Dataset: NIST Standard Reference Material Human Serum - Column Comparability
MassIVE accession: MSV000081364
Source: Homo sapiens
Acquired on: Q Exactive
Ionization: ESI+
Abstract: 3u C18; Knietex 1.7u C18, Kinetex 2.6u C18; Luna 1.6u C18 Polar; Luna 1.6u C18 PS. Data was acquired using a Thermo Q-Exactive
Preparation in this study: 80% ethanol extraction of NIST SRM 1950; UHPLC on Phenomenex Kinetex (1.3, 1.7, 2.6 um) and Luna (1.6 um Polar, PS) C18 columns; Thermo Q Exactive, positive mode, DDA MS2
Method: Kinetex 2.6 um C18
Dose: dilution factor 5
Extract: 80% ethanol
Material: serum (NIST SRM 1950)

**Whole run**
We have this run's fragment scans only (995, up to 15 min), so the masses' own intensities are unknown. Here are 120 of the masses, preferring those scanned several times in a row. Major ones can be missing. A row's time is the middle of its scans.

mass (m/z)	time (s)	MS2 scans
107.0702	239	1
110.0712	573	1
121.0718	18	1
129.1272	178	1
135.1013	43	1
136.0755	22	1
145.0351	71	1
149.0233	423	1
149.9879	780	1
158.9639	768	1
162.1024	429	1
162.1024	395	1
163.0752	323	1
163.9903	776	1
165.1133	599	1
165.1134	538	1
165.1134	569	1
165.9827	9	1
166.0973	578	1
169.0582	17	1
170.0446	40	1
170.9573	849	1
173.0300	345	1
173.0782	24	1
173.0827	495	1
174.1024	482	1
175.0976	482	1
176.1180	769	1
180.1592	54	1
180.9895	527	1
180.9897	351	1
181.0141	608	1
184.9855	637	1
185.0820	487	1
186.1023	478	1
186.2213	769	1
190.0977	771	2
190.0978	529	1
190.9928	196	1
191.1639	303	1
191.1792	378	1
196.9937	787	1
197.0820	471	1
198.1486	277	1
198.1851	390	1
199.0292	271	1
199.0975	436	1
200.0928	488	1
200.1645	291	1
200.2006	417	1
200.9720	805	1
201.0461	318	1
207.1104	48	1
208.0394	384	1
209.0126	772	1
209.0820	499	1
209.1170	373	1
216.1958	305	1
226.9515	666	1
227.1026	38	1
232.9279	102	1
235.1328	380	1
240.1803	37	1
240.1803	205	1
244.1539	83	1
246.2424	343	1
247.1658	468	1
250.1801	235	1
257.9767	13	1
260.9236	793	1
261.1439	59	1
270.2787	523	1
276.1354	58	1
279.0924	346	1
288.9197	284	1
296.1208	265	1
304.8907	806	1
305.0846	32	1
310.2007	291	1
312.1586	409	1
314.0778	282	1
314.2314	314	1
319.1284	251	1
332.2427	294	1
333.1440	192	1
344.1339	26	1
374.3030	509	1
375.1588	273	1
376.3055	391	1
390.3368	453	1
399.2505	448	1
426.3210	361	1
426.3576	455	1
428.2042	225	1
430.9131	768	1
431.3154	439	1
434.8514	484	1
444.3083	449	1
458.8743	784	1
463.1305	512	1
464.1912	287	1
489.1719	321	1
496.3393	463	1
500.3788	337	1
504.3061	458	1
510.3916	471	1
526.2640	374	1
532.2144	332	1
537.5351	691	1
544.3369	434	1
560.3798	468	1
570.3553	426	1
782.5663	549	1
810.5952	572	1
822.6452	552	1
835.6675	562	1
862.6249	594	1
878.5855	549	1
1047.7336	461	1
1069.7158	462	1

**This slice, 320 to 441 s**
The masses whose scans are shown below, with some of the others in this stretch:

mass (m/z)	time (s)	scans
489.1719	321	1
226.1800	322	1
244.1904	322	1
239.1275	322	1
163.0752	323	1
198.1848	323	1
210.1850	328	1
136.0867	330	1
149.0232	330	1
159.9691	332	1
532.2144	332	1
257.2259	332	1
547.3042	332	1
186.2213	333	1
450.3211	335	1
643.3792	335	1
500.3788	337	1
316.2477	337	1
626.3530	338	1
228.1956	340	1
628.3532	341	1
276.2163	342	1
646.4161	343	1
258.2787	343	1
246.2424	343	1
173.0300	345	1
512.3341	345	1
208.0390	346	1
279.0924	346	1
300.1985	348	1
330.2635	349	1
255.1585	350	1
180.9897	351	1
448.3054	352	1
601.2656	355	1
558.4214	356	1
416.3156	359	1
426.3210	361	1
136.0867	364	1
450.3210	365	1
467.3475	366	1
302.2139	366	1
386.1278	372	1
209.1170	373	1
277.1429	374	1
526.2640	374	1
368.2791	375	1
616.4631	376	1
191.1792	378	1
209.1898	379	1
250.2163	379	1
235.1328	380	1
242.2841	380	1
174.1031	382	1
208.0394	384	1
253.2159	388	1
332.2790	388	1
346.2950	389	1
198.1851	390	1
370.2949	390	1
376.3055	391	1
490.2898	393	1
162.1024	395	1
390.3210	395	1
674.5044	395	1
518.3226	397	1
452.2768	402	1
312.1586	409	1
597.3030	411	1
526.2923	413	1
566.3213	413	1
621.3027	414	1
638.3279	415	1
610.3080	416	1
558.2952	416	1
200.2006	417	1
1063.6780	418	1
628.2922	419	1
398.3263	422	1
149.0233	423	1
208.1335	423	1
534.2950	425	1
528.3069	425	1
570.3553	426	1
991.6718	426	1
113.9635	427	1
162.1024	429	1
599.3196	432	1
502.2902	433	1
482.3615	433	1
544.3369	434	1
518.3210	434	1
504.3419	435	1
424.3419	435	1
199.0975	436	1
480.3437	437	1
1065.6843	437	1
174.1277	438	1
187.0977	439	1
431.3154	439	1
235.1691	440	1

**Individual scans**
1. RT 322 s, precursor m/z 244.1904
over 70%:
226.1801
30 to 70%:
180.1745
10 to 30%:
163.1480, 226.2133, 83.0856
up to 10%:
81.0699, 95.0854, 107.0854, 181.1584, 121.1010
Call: Ion C13H26NO3+, likely [M+H]+ of C13H25NO3; structure open. Estimated probability 0.98. Class: Fatty Acyls.
Chance of each structure for C13H25NO3 [M+H]+: 13-amino-13-oxotridecanoic acid, NC(=O)CCCCCCCCCCCC(=O)O (in silico), p=0.21 | not listed, p=0.79
Peak assignments: 226.1801 = C13H24NO2+ | 181.1584 = C12H21O+ | 180.1745 = C12H22N+ | 163.1480 = C12H19+ | 121.1010 = C9H13+ | 107.0854 = C8H11+ | 95.0854 = C7H11+ | 83.0856 = C6H11+ | 81.0699 = C6H9+

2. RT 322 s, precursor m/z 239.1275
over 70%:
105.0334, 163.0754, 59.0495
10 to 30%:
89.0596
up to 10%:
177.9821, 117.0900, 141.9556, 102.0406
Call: Ion C13H19O4+, likely [M+H]+ of C13H18O4; structure open. Estimated probability 0.98.
Chance of each structure for C13H18O4 [M+H]+: 2-[2-(2-methoxyethoxy)ethoxy]-1-phenylethanone, COCCOCCOCC(=O)c1ccccc1, p=0.14 | 1-(2-hydroxypropoxy)propan-2-yl benzoate, CC(O)COCC(C)OC(=O)c1ccccc1, p=0.09 | not listed, p=0.77
Peak assignments: 163.0754 = C10H11O2+ | 117.0900 = C6H13O2+ | 105.0334 = C7H5O+ | 89.0596 = C4H9O2+ | 59.0495 = C3H7O+

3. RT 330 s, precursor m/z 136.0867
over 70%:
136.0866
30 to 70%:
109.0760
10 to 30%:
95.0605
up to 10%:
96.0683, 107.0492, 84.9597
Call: Ion formula C7H10N3+; adduct and structure open. Estimated probability 1.00.
Peak assignments: 136.0866 = C7H10N3+ (precursor) | 109.0760 = C6H9N2+ | 95.0605 = C5H7N2+

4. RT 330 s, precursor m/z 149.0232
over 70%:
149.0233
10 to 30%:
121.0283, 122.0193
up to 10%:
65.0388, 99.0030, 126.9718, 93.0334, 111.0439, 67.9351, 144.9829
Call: Ion formula C8H5O3+; adduct and structure open. Estimated probability 0.99.
Peak assignments: 149.0233 = C8H5O3+ (precursor) | 121.0283 = C7H5O2+ | 93.0334 = C6H5O+ | 65.0388 = C5H5+

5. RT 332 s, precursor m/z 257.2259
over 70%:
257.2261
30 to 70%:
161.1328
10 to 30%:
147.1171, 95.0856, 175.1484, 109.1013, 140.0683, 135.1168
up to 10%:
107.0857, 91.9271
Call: Ion formula C19H29+; adduct and structure open. Estimated probability 1.00.
Peak assignments: 257.2261 = C19H29+ (precursor) | 175.1484 = C13H19+ | 161.1328 = C12H17+ | 147.1171 = C11H15+ | 135.1168 = C10H15+ | 109.1013 = C8H13+ | 107.0857 = C8H11+ | 95.0856 = C7H11+

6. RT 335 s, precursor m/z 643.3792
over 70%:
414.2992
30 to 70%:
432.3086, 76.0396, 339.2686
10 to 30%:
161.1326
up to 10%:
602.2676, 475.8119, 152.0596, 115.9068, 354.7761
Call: [M+NH4]+ of C32H51NO11; a weak lead is Glycochenodeoxycholic acid 3-glucuronide, CC(CCC(=O)NCC(=O)O)C1CCC2C3C(O)CC4CC(OC5OC(C(=O)O)C(O)C(O)C5O)CCC4(C)C3CCC12C or something close to it. Estimated probability 0.52.
Chance of each structure for C32H51NO11 [M+NH4]+: Glycochenodeoxycholic acid 3-glucuronide, CC(CCC(=O)NCC(=O)O)C1CCC2C3C(O)CC4CC(OC5OC(C(=O)O)C(O)C(O)C5O)CCC4(C)C3CCC12C, p=0.35 | not listed, p=0.65
Peak assignments: 414.2992 = C26H40NO3+ | 339.2686 = C24H35O+ | 161.1326 = C12H17+ | 76.0396 = C2H6NO2+

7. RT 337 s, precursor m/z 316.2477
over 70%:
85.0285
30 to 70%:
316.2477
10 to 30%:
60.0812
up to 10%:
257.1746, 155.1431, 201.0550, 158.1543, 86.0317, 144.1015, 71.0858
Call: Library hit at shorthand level: CAR 10:0 | C17H33NO4 | [M+H]+.
Peak assignments: 316.2477 = C17H34NO4+ (precursor) | 257.1746 = C14H25O4+ | 155.1431 = C10H19O+ | 144.1015 = C7H14NO2+ | 85.0285 = C4H5O2+ | 71.0858 = C5H11+ | 60.0812 = C3H10N+

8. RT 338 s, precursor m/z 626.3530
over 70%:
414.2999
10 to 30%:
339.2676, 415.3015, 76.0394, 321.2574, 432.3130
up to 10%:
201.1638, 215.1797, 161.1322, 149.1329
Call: Appears at about the same time as scan 6, and together they fit one molecule, C32H51NO11, as [M+NH4]+ there and [M+H]+ here. The ion is then C32H52NO11+.
Chance of each structure for C32H51NO11 [M+H]+: Glycochenodeoxycholic acid 3-glucuronide, CC(CCC(=O)NCC(=O)O)C1CCC2C3C(O)CC4CC(OC5OC(C(=O)O)C(O)C(O)C5O)CCC4(C)C3CCC12C, p=0.24 | CC(CCC(=O)NCC(=O)O)C1CCC2C3CCC4CC(OC5OC(C(=O)O)C(O)C(O)C5O)CCC4(C)C3CC(O)C12C (in silico), p=0.11 | not listed, p=0.65
Peak assignments: 414.2999 = C26H40NO3+ | 339.2676 = C24H35O+ | 321.2574 = C24H33+ | 215.1797 = C16H23+ | 201.1638 = C15H21+ | 161.1322 = C12H17+ | 76.0394 = C2H6NO2+

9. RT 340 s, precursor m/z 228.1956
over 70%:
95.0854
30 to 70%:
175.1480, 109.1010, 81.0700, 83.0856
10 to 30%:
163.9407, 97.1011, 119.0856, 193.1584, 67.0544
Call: Ion formula C13H26NO2+; adduct and structure open. Estimated probability 1.00.
Peak assignments: 193.1584 = C13H21O+ | 175.1480 = C13H19+ | 119.0856 = C9H11+ | 109.1010 = C8H13+ | 97.1011 = C7H13+ | 95.0854 = C7H11+ | 83.0856 = C6H11+ | 81.0700 = C6H9+ | 67.0544 = C5H7+

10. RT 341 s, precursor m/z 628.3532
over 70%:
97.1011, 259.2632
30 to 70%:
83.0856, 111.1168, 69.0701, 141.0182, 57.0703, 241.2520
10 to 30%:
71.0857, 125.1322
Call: Ion C28H54NO14+, likely [M+NH4]+ of C28H50O14; structure open. Estimated probability 0.97.
Peak assignments: 259.2632 = C16H35O2+ | 241.2520 = C16H33O+ | 141.0182 = C6H5O4+ | 125.1322 = C9H17+ | 111.1168 = C8H15+ | 97.1011 = C7H13+ | 83.0856 = C6H11+ | 71.0857 = C5H11+ | 69.0701 = C5H9+ | 57.0703 = C4H9+

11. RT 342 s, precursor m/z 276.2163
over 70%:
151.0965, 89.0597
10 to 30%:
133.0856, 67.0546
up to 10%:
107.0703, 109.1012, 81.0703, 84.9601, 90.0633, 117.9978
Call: Best ion formula, uncertain: C14H30NO4+. Estimated probability 0.83.
Peak assignments: 151.0965 = C6H15O4+ | 109.1012 = C8H13+ | 107.0703 = C4H11O3+ | 67.0546 = C5H7+

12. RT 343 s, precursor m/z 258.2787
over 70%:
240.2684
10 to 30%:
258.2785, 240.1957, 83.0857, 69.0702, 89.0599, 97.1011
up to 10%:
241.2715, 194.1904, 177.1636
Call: Ion C16H36NO+, likely [M+H]+ of C16H35NO; structure open. Estimated probability 0.95.
Chance of each structure for C16H35NO [M+H]+: 1-aminohexadecan-2-ol, CCCCCCCCCCCCCCC(O)CN, p=0.22 | CCCCCCCCCCCCC(O)CCCN (in silico), p=0.03 | not listed, p=0.75
Peak assignments: 258.2785 = C16H36NO+ (precursor) | 240.2684 = C16H34N+ | 97.1011 = C7H13+ | 83.0857 = C6H11+ | 69.0702 = C5H9+

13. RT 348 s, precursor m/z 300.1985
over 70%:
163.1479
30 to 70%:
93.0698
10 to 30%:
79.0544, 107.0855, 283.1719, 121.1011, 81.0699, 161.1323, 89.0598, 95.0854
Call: Best ion formula, uncertain: C16H30NO2S+. Estimated probability 0.67.
Peak assignments: 283.1719 = C16H27O2S+ | 163.1479 = C12H19+ | 161.1323 = C12H17+ | 121.1011 = C9H13+ | 107.0855 = C8H11+ | 95.0854 = C7H11+ | 93.0698 = C7H9+ | 81.0699 = C6H9+ | 79.0544 = C6H7+

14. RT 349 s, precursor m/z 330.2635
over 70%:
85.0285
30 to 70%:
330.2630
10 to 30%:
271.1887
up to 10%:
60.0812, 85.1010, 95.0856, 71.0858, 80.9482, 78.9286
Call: CAR 11:0, C18H35NO4, [M+H]+; acylcarnitine by its class-specific fragments.
Peak assignments: 330.2630 = C18H36NO4+ (precursor) | 85.0285 = C4H5O2+ | 60.0812 = C3H10N+

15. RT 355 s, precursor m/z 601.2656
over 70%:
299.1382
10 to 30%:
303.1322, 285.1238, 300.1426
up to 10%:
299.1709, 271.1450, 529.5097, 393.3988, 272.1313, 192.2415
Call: Ion C33H37N4O7+, likely [M+H]+ of C33H36N4O7; structure open. Estimated probability 0.93.
Peak assignments: 303.1322 = C13H21NO7+• | 299.1709 = C13H23N4O4+ | 299.1382 = C17H19N2O3+ | 285.1238 = C16H17N2O3+

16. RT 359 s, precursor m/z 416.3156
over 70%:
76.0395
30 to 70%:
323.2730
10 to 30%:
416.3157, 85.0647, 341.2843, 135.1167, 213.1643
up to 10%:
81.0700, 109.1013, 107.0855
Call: Ion formula C26H42NO3+; adduct and structure open. Estimated probability 1.00.
Peak assignments: 416.3157 = C26H42NO3+ (precursor) | 341.2843 = C24H37O+ | 323.2730 = C24H35+ | 213.1643 = C16H21+ | 135.1167 = C10H15+ | 109.1013 = C8H13+ | 107.0855 = C8H11+ | 85.0647 = C5H9O+ | 81.0700 = C6H9+ | 76.0395 = C2H6NO2+

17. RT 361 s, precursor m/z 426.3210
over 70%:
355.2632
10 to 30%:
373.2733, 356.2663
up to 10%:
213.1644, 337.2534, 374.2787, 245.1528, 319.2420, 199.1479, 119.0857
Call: [M+NH4]+, C24H40O5, CC(CCC(=O)O)C1CCC2C3C(O)CC4CC(O)CCC4(C)C3CC(O)C12C, cholic acid [level 2].
Peak assignments: 373.2733 = C24H37O3+ | 355.2632 = C24H35O2+ | 337.2534 = C24H33O+ | 213.1644 = C16H21+ | 199.1479 = C15H19+ | 119.0857 = C9H11+

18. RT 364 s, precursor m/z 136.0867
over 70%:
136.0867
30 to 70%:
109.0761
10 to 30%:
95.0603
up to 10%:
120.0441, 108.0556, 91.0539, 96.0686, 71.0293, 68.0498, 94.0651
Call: Ion formula C7H10N3+; adduct and structure open. Estimated probability 1.00.
Peak assignments: 136.0867 = C7H10N3+ (precursor) | 109.0761 = C6H9N2+ | 108.0556 = C5H6N3+ | 95.0603 = C5H7N2+ | 94.0651 = C6H8N+ | 68.0498 = C4H6N+

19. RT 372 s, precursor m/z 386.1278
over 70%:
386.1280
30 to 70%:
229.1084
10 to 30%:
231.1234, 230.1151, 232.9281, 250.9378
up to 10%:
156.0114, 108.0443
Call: Ion C18H20N5O3S+, likely [M+H]+ of C18H19N5O3S; structure open. Estimated probability 0.98. Class: Benzene and substituted derivatives.
Chance of each structure for C18H19N5O3S [M+H]+: Nc1ccc(S(=O)(=O)Nc2nc3ccccc3nc2N2CCOCC2)cc1, p=0.11 | not listed, p=0.89
Peak assignments: 386.1280 = C18H20N5O3S+ (precursor) | 231.1234 = C12H15N4O+ | 229.1084 = C12H13N4O+ | 156.0114 = C6H6NO2S+ | 108.0443 = C6H6NO+

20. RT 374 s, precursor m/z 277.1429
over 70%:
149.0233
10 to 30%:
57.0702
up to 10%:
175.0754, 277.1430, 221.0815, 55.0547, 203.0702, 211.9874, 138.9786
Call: Ion formula C16H21O4+; adduct and structure open. Estimated probability 1.00.
Peak assignments: 277.1430 = C16H21O4+ (precursor) | 221.0815 = C12H13O4+ | 203.0702 = C12H11O3+ | 175.0754 = C11H11O2+ | 149.0233 = C8H5O3+ | 57.0702 = C4H9+ | 55.0547 = C4H7+

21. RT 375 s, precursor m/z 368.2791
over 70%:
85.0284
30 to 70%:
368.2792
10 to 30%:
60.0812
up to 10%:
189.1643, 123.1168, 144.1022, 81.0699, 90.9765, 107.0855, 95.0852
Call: Ion formula C21H38NO4+; adduct and structure open. Estimated probability 1.00. Class: Fatty Acyls.
Peak assignments: 368.2792 = C21H38NO4+ (precursor) | 189.1643 = C14H21+ | 85.0284 = C4H5O2+ | 60.0812 = C3H10N+

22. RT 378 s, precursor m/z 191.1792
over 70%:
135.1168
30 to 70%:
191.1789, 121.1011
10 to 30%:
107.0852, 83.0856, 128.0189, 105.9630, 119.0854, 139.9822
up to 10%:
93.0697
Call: Ion formula C14H23+; adduct and structure open. Estimated probability 1.00.
Peak assignments: 191.1789 = C14H23+ (precursor) | 135.1168 = C10H15+ | 121.1011 = C9H13+ | 119.0854 = C9H11+ | 107.0852 = C8H11+ | 93.0697 = C7H9+ | 83.0856 = C6H11+

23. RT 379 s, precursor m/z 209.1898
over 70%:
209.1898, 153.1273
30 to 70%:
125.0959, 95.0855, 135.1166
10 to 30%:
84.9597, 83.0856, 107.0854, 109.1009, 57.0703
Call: Ion formula C14H25O+; adduct and structure open. Estimated probability 1.00.
Peak assignments: 209.1898 = C14H25O+ (precursor) | 153.1273 = C10H17O+ | 135.1166 = C10H15+ | 125.0959 = C8H13O+ | 109.1009 = C8H13+ | 107.0854 = C8H11+ | 95.0855 = C7H11+ | 83.0856 = C6H11+ | 57.0703 = C4H9+

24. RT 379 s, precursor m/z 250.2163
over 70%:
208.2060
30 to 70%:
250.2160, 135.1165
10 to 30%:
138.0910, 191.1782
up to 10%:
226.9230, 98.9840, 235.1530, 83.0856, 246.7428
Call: Ion formula C16H28NO+; adduct and structure open. Estimated probability 0.99.
Peak assignments: 250.2160 = C16H28NO+ (precursor) | 208.2060 = C14H26N+ | 138.0910 = C8H12NO+ | 135.1165 = C10H15+ | 83.0856 = C6H11+

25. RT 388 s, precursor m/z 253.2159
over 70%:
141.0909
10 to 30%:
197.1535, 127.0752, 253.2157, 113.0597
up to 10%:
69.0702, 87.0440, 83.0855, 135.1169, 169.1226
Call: Ion formula C16H29O2+; adduct and structure open. Estimated probability 0.99.
Peak assignments: 253.2157 = C16H29O2+ (precursor) | 197.1535 = C12H21O2+ | 169.1226 = C10H17O2+ | 141.0909 = C8H13O2+ | 135.1169 = C10H15+ | 127.0752 = C7H11O2+ | 113.0597 = C6H9O2+ | 87.0440 = C4H7O2+ | 83.0855 = C6H11+ | 69.0702 = C5H9+

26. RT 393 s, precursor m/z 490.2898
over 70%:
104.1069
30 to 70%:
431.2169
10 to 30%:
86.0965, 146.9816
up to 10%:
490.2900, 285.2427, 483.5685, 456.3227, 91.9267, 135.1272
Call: [M+Na]+ of LPC 14:0, C22H46NO7P; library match, given at the level the spectrum supports.
Peak assignments: 490.2900 = C22H46NNaO7P+ (precursor) | 431.2169 = C19H37NaO7P+ | 285.2427 = C17H33O3+ | 146.9816 = C2H5NaO4P+ | 104.1069 = C5H14NO+ | 86.0965 = C5H12N+

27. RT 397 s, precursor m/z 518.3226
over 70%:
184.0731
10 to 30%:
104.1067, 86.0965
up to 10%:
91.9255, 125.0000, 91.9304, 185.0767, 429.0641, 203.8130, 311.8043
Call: [M+H]+ of LPC 18:3, C26H48NO7P (rule-based lipid annotation).
Peak assignments: 184.0731 = C5H15NO4P+ | 125.0000 = C2H6O4P+ | 104.1067 = C5H14NO+ | 86.0965 = C5H12N+

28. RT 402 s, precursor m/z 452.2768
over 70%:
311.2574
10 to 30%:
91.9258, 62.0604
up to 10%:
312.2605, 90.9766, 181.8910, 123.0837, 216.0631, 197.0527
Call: [M+H]+ of LPE 16:1, C21H42NO7P (rule-based lipid annotation).
Peak assignments: 311.2574 = C19H35O3+ | 216.0631 = C5H15NO6P+ | 62.0604 = C2H8NO+

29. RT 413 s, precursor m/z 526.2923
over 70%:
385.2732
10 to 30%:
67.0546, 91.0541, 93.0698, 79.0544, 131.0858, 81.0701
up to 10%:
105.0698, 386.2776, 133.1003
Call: [M+H]+ of LPE 22:6, C27H44NO7P (rule-based lipid annotation).
Peak assignments: 385.2732 = C25H37O3+ | 133.1003 = C10H13+ | 131.0858 = C10H11+ | 105.0698 = C8H9+ | 93.0698 = C7H9+ | 91.0541 = C7H7+ | 81.0701 = C6H9+ | 79.0544 = C6H7+ | 67.0546 = C5H7+

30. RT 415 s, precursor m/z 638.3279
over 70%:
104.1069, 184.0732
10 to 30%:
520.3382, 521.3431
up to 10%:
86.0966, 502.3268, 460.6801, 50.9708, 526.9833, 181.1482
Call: Ion formula C29H53NO12P+; adduct and structure open. A better scan would help confirm this. Estimated probability 0.91.
Peak assignments: 520.3382 = C26H51NO7P+ | 184.0732 = C5H15NO4P+

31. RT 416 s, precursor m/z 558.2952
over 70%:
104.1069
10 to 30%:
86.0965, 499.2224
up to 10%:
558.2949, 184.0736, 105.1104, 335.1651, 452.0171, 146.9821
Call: Tentatively the lipid LPC 18:2 (C26H50NO7P, [M+K]+). Estimated probability 0.58.
Peak assignments: 558.2949 = C26H50KNO7P+ (precursor) | 499.2224 = C23H41KO7P+ | 104.1069 = C5H14NO+ | 86.0965 = C5H12N+

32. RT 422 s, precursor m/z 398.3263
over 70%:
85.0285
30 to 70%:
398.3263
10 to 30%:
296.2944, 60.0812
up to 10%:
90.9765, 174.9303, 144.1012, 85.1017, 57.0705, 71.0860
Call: Ion formula C23H44NO4+; adduct and structure open. Estimated probability 1.00.
Peak assignments: 398.3263 = C23H44NO4+ (precursor) | 296.2944 = C19H38NO+ | 85.0285 = C4H5O2+ | 60.0812 = C3H10N+

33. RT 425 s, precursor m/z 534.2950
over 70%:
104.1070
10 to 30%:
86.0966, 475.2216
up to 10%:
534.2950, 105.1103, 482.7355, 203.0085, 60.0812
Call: Likely the lipid LPC 16:0 (C24H50NO7P, [M+K]+). Estimated probability 0.82.
Peak assignments: 534.2950 = C24H50KNO7P+ (precursor) | 475.2216 = C21H41KO7P+ | 104.1070 = C5H14NO+ | 86.0966 = C5H12N+

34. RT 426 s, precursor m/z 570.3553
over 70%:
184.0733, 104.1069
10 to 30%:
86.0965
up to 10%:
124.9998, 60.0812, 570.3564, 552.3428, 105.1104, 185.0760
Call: Level 3: LPC 22:5 | C30H52NO7P | [M+H]+.
Peak assignments: 570.3564 = C30H53NO7P+ (precursor) | 184.0733 = C5H15NO4P+ | 124.9998 = C2H6O4P+ | 104.1069 = C5H14NO+ | 86.0965 = C5H12N+ | 60.0812 = C3H10N+

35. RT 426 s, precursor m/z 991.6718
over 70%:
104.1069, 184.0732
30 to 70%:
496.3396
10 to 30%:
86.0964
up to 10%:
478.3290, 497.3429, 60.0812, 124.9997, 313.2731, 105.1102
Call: Appears at about the same time as scan 33, and together they fit one molecule, C24H50NO7P, as [M+K]+ there and [2M+H]+ here. That would make the ion C48H101N2O14P2+.
Peak assignments: 496.3396 = C24H51NO7P+ | 478.3290 = C24H49NO6P+ | 184.0732 = C5H15NO4P+ | 124.9997 = C2H6O4P+ | 104.1069 = C5H14NO+ | 86.0964 = C5H12N+ | 60.0812 = C3H10N+

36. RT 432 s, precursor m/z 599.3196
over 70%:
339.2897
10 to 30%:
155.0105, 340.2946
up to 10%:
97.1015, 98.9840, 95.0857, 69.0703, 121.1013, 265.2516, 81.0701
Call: Ion C27H52O12P+, likely [M+H]+ of C27H51O12P; structure open. Estimated probability 0.95.
Peak assignments: 339.2897 = C21H39O3+ | 265.2516 = C18H33O+ | 155.0105 = C3H8O5P+ | 121.1013 = C9H13+ | 98.9840 = H4O4P+ | 97.1015 = C7H13+ | 95.0857 = C7H11+ | 81.0701 = C6H9+ | 69.0703 = C5H9+

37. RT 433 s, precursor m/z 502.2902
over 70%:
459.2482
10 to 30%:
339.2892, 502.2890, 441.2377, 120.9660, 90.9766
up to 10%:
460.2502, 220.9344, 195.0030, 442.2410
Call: Lipid LPE 18:1 (C23H46NO7P, [M+Na]+), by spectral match.
Peak assignments: 502.2890 = C23H46NNaO7P+ (precursor) | 459.2482 = C21H41NaO7P+ | 441.2377 = C21H39NaO6P+ | 339.2892 = C21H39O3+ | 195.0030 = C3H9NaO6P+

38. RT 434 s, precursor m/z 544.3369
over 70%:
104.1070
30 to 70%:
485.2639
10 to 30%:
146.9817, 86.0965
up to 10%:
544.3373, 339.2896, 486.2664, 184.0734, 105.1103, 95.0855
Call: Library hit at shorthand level: LPC 18:1 | C26H52NO7P | [M+Na]+.
Peak assignments: 544.3373 = C26H52NNaO7P+ (precursor) | 485.2639 = C23H43NaO7P+ | 339.2896 = C21H39O3+ | 146.9817 = C2H5NaO4P+ | 104.1070 = C5H14NO+ | 95.0855 = C7H11+ | 86.0965 = C5H12N+

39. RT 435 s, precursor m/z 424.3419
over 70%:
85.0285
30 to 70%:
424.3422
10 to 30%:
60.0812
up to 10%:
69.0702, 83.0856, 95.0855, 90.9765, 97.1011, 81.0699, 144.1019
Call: Ion formula C25H46NO4+; adduct and structure open. Estimated probability 1.00.
Peak assignments: 424.3422 = C25H46NO4+ (precursor) | 95.0855 = C7H11+ | 85.0285 = C4H5O2+ | 83.0856 = C6H11+ | 69.0702 = C5H9+ | 60.0812 = C3H10N+

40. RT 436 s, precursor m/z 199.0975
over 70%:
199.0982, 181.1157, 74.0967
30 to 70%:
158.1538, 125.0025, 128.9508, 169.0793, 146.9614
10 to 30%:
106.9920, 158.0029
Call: Unknown.

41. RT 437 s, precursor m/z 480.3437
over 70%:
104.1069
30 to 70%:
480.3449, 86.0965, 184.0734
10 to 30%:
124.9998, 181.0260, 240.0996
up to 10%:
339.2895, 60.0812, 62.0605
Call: Ion formula C24H51NO6P+; adduct and structure open. Estimated probability 1.00.
Peak assignments: 480.3449 = C24H51NO6P+ (precursor) | 339.2895 = C21H39O3+ | 240.0996 = C8H19NO5P+ | 184.0734 = C5H15NO4P+ | 181.0260 = C5H10O5P+ | 124.9998 = C2H6O4P+ | 104.1069 = C5H14NO+ | 86.0965 = C5H12N+ | 60.0812 = C3H10N+

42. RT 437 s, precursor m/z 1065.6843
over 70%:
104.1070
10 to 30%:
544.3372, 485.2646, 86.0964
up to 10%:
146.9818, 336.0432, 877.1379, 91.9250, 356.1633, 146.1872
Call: Appears at about the same time as scan 38, and the two masses fit one molecule, C26H52NO7P, as [M+Na]+ there and [2M+Na]+ here. So this ion is probably C52H104N2NaO14P2+.
Peak assignments: 146.9818 = C2H5NaO4P+ | 104.1070 = C5H14NO+ | 86.0964 = C5H12N+

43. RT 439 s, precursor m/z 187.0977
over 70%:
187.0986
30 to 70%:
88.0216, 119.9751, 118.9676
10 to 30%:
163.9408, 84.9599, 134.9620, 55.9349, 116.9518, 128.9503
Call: Likely inorganic or metal-containing ion. Estimated probability 0.80.

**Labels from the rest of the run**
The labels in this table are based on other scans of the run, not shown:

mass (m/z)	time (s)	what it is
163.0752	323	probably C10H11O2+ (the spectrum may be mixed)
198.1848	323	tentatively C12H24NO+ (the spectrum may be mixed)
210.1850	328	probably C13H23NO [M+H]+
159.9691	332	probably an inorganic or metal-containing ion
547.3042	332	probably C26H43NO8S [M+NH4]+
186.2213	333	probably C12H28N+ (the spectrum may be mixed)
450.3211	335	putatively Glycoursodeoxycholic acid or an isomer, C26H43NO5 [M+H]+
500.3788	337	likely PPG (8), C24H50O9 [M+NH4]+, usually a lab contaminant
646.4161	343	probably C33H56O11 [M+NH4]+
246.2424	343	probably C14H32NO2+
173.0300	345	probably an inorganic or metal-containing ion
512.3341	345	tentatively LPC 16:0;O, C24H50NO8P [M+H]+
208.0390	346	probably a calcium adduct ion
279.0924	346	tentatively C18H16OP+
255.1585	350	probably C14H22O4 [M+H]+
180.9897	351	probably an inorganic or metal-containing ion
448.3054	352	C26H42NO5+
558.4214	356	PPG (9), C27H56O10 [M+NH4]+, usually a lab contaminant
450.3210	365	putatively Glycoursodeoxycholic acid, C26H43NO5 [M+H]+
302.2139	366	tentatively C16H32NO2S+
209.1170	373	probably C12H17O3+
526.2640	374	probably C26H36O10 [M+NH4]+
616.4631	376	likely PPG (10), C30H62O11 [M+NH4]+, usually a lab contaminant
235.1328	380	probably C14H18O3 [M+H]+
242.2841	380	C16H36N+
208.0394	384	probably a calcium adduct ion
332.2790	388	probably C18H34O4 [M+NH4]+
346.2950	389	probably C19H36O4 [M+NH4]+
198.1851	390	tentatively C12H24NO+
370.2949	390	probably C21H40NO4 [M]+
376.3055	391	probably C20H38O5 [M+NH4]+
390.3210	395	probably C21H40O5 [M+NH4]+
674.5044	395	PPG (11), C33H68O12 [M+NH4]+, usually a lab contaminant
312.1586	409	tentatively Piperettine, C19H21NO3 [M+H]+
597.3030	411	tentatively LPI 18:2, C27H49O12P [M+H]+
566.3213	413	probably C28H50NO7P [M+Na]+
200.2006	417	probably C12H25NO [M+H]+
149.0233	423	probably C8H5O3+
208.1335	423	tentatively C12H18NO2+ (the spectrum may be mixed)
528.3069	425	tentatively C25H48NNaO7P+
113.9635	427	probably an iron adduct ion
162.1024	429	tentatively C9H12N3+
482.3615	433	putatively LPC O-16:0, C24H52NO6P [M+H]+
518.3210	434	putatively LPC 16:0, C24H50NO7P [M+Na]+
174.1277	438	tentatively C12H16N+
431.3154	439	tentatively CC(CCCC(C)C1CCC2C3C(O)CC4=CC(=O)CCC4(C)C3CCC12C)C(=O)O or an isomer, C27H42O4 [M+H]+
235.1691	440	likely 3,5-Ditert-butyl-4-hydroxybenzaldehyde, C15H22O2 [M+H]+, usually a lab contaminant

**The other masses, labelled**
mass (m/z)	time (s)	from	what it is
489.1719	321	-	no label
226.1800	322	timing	probably [M+H-H2O]+ of the molecule that gives 244.1904 (C13H25NO3)
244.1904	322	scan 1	probably C13H25NO3 [M+H]+
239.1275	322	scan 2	probably C13H18O4 [M+H]+
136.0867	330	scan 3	C7H10N3+
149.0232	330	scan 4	C8H5O3+
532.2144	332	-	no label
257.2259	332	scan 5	C19H29+
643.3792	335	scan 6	tentatively Glycochenodeoxycholic acid 3-glucuronide or an isomer, C32H51NO11 [M+NH4]+
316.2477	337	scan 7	putatively CAR 10:0, C17H33NO4 [M+H]+
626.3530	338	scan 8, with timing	probably [M+H]+ of the molecule that gives 643.3792 (tentatively Glycochenodeoxycholic acid 3-glucuronide or an isomer)
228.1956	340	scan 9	C13H26NO2+
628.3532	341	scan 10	probably C28H50O14 [M+NH4]+
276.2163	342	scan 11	tentatively C14H30NO4+
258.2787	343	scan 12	probably C16H35NO [M+H]+
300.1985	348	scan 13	tentatively C16H30NO2S+
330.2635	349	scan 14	CAR 11:0, C18H35NO4 [M+H]+
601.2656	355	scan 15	probably C33H36N4O7 [M+H]+
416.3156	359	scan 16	C26H42NO3+
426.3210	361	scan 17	putatively cholic acid, C24H40O5 [M+NH4]+
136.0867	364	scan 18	C7H10N3+
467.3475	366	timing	probably [M+NH4]+ of the molecule that gives 450.3210 (putatively Glycoursodeoxycholic acid)
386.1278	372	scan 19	probably C18H19N5O3S [M+H]+
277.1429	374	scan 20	C16H21O4+
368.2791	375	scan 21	C21H38NO4+
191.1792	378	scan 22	C14H23+
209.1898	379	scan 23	C14H25O+
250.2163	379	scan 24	C16H28NO+
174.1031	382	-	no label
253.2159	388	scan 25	C16H29O2+
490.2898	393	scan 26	putatively LPC 14:0, C22H46NO7P [M+Na]+
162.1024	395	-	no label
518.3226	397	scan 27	LPC 18:3, C26H48NO7P [M+H]+
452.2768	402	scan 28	LPE 16:1, C21H42NO7P [M+H]+
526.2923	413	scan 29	LPE 22:6, C27H44NO7P [M+H]+
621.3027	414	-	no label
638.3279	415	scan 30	probably C29H53NO12P+
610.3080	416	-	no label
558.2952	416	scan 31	tentatively LPC 18:2, C26H50NO7P [M+K]+
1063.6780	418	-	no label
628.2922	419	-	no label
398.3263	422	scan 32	C23H44NO4+
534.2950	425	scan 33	likely LPC 16:0, C24H50NO7P [M+K]+
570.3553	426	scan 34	LPC 22:5, C30H52NO7P [M+H]+
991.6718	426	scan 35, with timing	probably [2M+H]+ of the molecule that gives 534.2950 (likely LPC 16:0)
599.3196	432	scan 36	probably C27H51O12P [M+H]+
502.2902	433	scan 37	putatively LPE 18:1, C23H46NO7P [M+Na]+
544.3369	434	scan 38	putatively LPC 18:1, C26H52NO7P [M+Na]+
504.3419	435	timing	probably [M+Na]+ of the molecule that gives 482.3615 (putatively LPC O-16:0)
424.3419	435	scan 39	C25H46NO4+
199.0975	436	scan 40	no label
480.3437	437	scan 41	C24H51NO6P+
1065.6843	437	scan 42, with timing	probably [2M+Na]+ of the molecule that gives 544.3369 (putatively LPC 18:1)
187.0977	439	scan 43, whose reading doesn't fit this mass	no label

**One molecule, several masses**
- At 322 s, 2 masses probably come from one molecule, C13H25NO3: 244.1904 [M+H]+ and 226.1800 [M+H-H2O]+.
- At 335 s, 2 masses probably come from one molecule, tentatively Glycochenodeoxycholic acid 3-glucuronide or an isomer (C32H51NO11): 643.3792 [M+NH4]+ and 626.3530 [M+H]+.
- At 365 s, 2 masses probably come from one molecule, putatively Glycoursodeoxycholic acid (C26H43NO5): 450.3210 [M+H]+ and 467.3475 [M+NH4]+.
- At 425 s, 2 masses probably come from one molecule, likely LPC 16:0 (C24H50NO7P): 534.2950 [M+K]+ and 991.6718 [2M+H]+.
- At 433 s, 2 masses probably come from one molecule, putatively LPC O-16:0 (C24H52NO6P): 482.3615 [M+H]+ and 504.3419 [M+Na]+.
- At 434 s, 2 masses probably come from one molecule, putatively LPC 18:1 (C26H52NO7P): 544.3369 [M+Na]+ and 1065.6843 [2M+Na]+.